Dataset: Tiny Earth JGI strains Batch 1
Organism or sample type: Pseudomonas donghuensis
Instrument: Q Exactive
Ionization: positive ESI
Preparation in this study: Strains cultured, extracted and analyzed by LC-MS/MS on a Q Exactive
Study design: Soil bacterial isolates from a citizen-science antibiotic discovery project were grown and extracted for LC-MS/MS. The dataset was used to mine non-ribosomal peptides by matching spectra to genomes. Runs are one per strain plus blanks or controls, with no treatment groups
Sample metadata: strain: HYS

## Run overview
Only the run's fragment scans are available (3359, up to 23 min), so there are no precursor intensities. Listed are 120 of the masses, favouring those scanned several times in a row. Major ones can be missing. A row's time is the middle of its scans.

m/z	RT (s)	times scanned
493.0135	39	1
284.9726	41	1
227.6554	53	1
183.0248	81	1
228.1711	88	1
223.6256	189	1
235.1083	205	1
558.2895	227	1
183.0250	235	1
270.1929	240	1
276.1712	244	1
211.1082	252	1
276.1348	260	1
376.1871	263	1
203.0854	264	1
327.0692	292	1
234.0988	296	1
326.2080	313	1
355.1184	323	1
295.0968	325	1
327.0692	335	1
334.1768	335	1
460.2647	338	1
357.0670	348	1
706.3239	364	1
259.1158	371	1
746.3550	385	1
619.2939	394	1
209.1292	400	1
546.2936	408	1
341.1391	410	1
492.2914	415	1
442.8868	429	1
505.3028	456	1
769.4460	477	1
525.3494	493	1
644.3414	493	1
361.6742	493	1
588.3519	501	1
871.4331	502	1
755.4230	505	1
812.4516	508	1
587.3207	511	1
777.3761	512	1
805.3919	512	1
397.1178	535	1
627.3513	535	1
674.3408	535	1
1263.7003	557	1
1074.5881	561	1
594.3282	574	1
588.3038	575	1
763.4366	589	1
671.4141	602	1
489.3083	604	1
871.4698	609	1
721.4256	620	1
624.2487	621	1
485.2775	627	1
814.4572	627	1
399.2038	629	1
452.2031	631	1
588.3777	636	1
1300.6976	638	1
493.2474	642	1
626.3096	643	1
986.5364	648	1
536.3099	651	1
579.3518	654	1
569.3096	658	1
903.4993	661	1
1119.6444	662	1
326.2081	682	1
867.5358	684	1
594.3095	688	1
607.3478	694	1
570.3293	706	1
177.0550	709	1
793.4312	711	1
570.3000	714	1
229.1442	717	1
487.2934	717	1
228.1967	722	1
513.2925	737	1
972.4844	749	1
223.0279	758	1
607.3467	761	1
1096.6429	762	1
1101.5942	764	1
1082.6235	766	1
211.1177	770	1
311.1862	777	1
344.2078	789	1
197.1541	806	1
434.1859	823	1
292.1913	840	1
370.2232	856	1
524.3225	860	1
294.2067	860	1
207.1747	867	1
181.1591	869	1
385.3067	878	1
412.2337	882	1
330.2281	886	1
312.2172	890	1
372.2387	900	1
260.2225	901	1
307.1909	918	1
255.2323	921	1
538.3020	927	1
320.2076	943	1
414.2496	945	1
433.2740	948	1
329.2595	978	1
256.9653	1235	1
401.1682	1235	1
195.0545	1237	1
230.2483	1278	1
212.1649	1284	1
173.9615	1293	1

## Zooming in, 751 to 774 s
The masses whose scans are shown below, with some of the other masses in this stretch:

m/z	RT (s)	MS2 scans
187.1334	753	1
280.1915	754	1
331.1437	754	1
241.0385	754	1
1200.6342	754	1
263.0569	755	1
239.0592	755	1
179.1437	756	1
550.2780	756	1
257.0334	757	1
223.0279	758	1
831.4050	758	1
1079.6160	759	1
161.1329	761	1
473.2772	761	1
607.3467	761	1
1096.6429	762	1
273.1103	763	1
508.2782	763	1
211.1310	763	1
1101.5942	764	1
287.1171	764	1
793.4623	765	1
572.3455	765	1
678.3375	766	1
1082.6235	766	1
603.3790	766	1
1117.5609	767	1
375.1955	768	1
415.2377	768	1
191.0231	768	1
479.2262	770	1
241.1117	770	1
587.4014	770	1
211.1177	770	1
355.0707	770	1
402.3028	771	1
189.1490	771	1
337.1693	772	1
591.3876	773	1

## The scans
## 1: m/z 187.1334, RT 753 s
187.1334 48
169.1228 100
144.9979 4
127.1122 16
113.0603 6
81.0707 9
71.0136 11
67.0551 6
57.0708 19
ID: Tentatively 3-oxodecanoic acid, CCCCCCCC(=O)CC(=O)O (C10H18O3, [M+H]+). Confidence 0.67.
Peak assignments: 57.0708: C4H9+; 67.0551: C5H7+; 71.0136: C3H3O2+; 81.0707: C6H9+; 113.0603: C6H9O2+ (C4H10O lost); 127.1122: C8H15O+ (C2H4O2 lost); 169.1228: C10H17O2+ (H2O lost); 187.1334: C10H19O3+ (precursor)
Ranked candidates for C10H18O3 [M+H]+: 0.67 3-oxodecanoic acid, CCCCCCCC(=O)CC(=O)O; 0.33 other

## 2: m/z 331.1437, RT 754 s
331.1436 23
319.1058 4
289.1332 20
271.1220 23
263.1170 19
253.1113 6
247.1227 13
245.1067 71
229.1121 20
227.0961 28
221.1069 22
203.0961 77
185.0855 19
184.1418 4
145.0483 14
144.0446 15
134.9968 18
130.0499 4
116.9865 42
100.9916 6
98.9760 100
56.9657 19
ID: Probably not a sample metabolite as such: calcium adduct ion, CaC14H27O6+. Confidence 0.63.

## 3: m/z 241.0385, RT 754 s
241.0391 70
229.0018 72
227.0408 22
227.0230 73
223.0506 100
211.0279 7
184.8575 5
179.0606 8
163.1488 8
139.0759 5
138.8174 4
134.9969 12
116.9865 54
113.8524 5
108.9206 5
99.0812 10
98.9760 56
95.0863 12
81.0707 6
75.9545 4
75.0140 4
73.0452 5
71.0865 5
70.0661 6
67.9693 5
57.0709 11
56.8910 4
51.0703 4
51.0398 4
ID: Fragments with one fitting formula: 99.0812 C6H11O+. Formula: undetermined. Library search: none.

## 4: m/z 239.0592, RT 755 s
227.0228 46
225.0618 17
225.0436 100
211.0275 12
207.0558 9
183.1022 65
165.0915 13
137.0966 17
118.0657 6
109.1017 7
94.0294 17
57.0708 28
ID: Mass differences fit C2H4 to 211.0275. Fragments with one fitting formula: 118.0657 C8H8N+, 94.0294 C5H4NO+. Formula: undetermined. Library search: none.

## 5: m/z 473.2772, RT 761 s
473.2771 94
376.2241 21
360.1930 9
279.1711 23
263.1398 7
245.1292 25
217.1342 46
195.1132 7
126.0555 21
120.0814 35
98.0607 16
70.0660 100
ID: Likely formula C25H36N4O5 ([M+H]+, ion C25H37N4O5+). Confidence 1.00. Likely class: Polypeptides.
Peak assignments: 70.0660: C4H8N+; 98.0607: C5H8NO+; 120.0814: C8H10N+; 126.0555: C6H8NO2+; 195.1132: C10H15N2O2+; 217.1342: C13H17N2O+; 245.1292: C14H17N2O2+; 263.1398: C14H19N2O3+; 279.1711: C15H23N2O3+; 360.1930: C19H26N3O4+; 376.2241: C20H30N3O4+ (C5H7NO lost); 473.2771: C25H37N4O5+ (precursor)
Ranked candidates for C25H36N4O5 [M+H]+: 0.16 CC(C)CC(NC(=O)C(Cc1ccccc1)NC(=O)C1CCCN1C(=O)C1CCCN1)C(=O)O (in silico); 0.07 CCC(C)C(NC(=O)C(Cc1ccccc1)NC(=O)C1CCCN1C(=O)C1CCCN1)C(=O)O (in silico); 0.77 other

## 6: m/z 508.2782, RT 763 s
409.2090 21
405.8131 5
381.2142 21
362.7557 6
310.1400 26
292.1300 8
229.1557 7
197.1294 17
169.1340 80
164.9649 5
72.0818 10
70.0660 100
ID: Likely formula C24H37N5O7 ([M+H]+, ion C24H38N5O7+). Confidence 0.76.
Peak assignments: 70.0660: C4H8N+; 72.0818: C4H10N+; 169.1340: C9H17N2O+; 197.1294: C10H17N2O2+; 229.1557: C11H21N2O3+; 292.1300: C14H18N3O4+; 310.1400: C14H20N3O5+; 381.2142: C18H29N4O5+; 409.2090: C19H29N4O6+ (C5H9NO lost)

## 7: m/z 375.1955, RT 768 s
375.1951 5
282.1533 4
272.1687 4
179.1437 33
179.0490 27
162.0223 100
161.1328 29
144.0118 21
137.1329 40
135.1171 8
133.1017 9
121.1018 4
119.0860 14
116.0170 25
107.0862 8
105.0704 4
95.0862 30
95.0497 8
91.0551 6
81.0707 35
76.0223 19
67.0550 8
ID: Ion formula probably C17H31N2O5S+. Confidence 0.62.
Peak assignments: 67.0550: C5H7+; 76.0223: C2H6NS+; 81.0707: C6H9+; 91.0551: C7H7+; 95.0497: C6H7O+; 95.0862: C7H11+; 105.0704: C8H9+; 107.0862: C8H11+; 116.0170: C4H6NOS+; 119.0860: C9H11+; 121.1018: C9H13+; 133.1017: C10H13+; 135.1171: C10H15+; 137.1329: C10H17+; 144.0118: C5H6NO2S+; 161.1328: C12H17+; 162.0223: C5H8NO3S+; 179.1437: C12H19O+; 272.1687: C14H26NO2S+; 282.1533: C15H24NO2S+ (C2H7NO3 lost); 375.1951: C17H31N2O5S+ (precursor)

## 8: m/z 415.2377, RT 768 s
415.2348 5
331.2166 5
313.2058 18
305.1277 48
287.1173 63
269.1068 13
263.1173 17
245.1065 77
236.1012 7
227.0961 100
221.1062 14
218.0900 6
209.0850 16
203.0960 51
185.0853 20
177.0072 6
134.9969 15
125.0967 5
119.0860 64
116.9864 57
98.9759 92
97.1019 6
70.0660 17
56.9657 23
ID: Fragments with one fitting formula: 119.0860 C9H11+, 97.1019 C7H13+. Formula: undetermined. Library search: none.

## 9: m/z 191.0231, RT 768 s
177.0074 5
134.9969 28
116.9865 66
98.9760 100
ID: Probably not a sample metabolite as such: calcium adduct ion, CaC5H11O5+. Confidence 0.88.

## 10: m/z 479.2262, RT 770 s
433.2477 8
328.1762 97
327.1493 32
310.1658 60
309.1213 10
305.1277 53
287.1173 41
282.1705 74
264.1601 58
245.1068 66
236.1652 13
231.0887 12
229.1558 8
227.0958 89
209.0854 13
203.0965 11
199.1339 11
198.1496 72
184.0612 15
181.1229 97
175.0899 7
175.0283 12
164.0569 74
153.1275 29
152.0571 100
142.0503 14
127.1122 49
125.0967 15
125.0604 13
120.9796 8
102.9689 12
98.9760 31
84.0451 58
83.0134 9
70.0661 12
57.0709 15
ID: Fragments with one fitting formula: 164.0569 C6H6N5O+, 153.1275 C10H17O+, 142.0503 C6H8NO3+, 127.1122 C8H15O+, 125.0967 C8H13O+, 125.0604 C7H9O2+, 84.0451 C4H6NO+, 83.0134 C4H3O2+. Formula: undetermined. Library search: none.

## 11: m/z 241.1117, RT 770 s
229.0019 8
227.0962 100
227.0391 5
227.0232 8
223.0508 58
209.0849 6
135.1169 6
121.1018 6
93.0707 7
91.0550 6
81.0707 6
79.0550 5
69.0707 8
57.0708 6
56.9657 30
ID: Fragments with one fitting formula: 135.1169 C10H15+, 121.1018 C9H13+, 91.0550 C7H7+. Formula: undetermined. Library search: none.

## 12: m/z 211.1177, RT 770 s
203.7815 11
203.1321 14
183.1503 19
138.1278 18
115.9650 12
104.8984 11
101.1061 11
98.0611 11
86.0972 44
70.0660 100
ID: Fragments with one fitting formula: 86.0972 C5H12N+. Formula: undetermined. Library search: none.

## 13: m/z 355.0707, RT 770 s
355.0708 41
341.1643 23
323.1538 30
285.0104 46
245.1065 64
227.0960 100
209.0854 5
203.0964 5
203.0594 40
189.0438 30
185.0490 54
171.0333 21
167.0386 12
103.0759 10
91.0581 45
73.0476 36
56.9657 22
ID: Likely siloxane background ion. A better scan would help confirm this. Confidence 0.93.

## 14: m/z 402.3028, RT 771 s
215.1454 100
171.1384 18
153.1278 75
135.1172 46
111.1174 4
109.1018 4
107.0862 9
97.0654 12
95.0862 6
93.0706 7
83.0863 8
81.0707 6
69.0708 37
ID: Fragments with one fitting formula: 171.1384 C10H19O2+, 153.1278 C10H17O+, 135.1172 C10H15+, 107.0862 C8H11+, 97.0654 C6H9O+, 95.0862 C7H11+, 93.0706 C7H9+. Formula: undetermined. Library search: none.

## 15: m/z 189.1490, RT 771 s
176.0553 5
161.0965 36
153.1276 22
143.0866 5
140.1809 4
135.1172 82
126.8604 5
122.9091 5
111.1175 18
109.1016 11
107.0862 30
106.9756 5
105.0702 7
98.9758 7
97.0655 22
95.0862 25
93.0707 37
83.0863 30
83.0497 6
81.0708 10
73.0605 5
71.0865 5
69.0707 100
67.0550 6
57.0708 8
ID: Likely formula C10H20O3 ([M+H]+, ion C10H21O3+). Confidence 0.97.
Peak assignments: 57.0708: C4H9+; 67.0550: C5H7+; 69.0707: C5H9+; 71.0865: C5H11+; 81.0708: C6H9+; 83.0497: C5H7O+; 83.0863: C6H11+; 93.0707: C7H9+; 95.0862: C7H11+; 97.0655: C6H9O+; 105.0702: C8H9+; 107.0862: C8H11+; 109.1016: C8H13+; 111.1175: C8H15+ (C2H6O3 lost); 135.1172: C10H15+ (3 H2O lost); 153.1276: C10H17O+ (2 H2O lost)
Ranked candidates for C10H20O3 [M+H]+: 0.06 10-Hydroxydecanoic acid, O=C(O)CCCCCCCCCO; 0.05 3-Hydroxydecanoic acid, CCCCCCCC(O)CC(=O)O; 0.89 other

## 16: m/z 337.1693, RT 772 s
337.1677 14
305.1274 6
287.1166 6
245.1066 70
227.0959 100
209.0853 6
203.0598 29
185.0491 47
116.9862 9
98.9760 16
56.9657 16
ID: Probably not a sample metabolite as such: calcium adduct ion, CaC17H29O4+. Confidence 0.76.

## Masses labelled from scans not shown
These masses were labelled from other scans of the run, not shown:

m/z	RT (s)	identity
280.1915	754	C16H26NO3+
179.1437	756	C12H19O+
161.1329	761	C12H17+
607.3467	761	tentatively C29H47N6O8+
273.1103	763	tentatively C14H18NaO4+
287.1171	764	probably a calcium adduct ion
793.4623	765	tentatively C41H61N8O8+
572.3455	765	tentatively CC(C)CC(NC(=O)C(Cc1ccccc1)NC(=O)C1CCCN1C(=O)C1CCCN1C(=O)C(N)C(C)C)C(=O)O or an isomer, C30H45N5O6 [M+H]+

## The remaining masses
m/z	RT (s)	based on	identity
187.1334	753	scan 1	tentatively 3-oxodecanoic acid, C10H18O3 [M+H]+
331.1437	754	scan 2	probably a calcium adduct ion
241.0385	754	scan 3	unlabelled
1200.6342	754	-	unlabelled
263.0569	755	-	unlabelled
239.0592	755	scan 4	unlabelled
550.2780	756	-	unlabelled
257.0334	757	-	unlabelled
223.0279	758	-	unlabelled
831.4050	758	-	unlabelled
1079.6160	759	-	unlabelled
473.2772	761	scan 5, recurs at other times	probably C25H36N4O5 [M+H]+ (perhaps background, or a peak's tail)
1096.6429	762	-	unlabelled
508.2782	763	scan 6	probably C24H37N5O7 [M+H]+
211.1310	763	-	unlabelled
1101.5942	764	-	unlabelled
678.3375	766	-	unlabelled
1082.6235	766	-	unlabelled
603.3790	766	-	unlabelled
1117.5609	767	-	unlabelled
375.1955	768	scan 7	tentatively C17H31N2O5S+
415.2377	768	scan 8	unlabelled
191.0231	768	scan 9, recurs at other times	probably a calcium adduct ion (perhaps background, or a peak's tail)
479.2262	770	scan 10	unlabelled
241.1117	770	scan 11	unlabelled
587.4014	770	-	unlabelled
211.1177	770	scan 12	unlabelled
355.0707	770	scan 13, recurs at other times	probably a siloxane background ion (perhaps background, or a peak's tail)
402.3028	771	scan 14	unlabelled
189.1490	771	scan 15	probably C10H20O3 [M+H]+
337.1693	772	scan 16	probably a calcium adduct ion
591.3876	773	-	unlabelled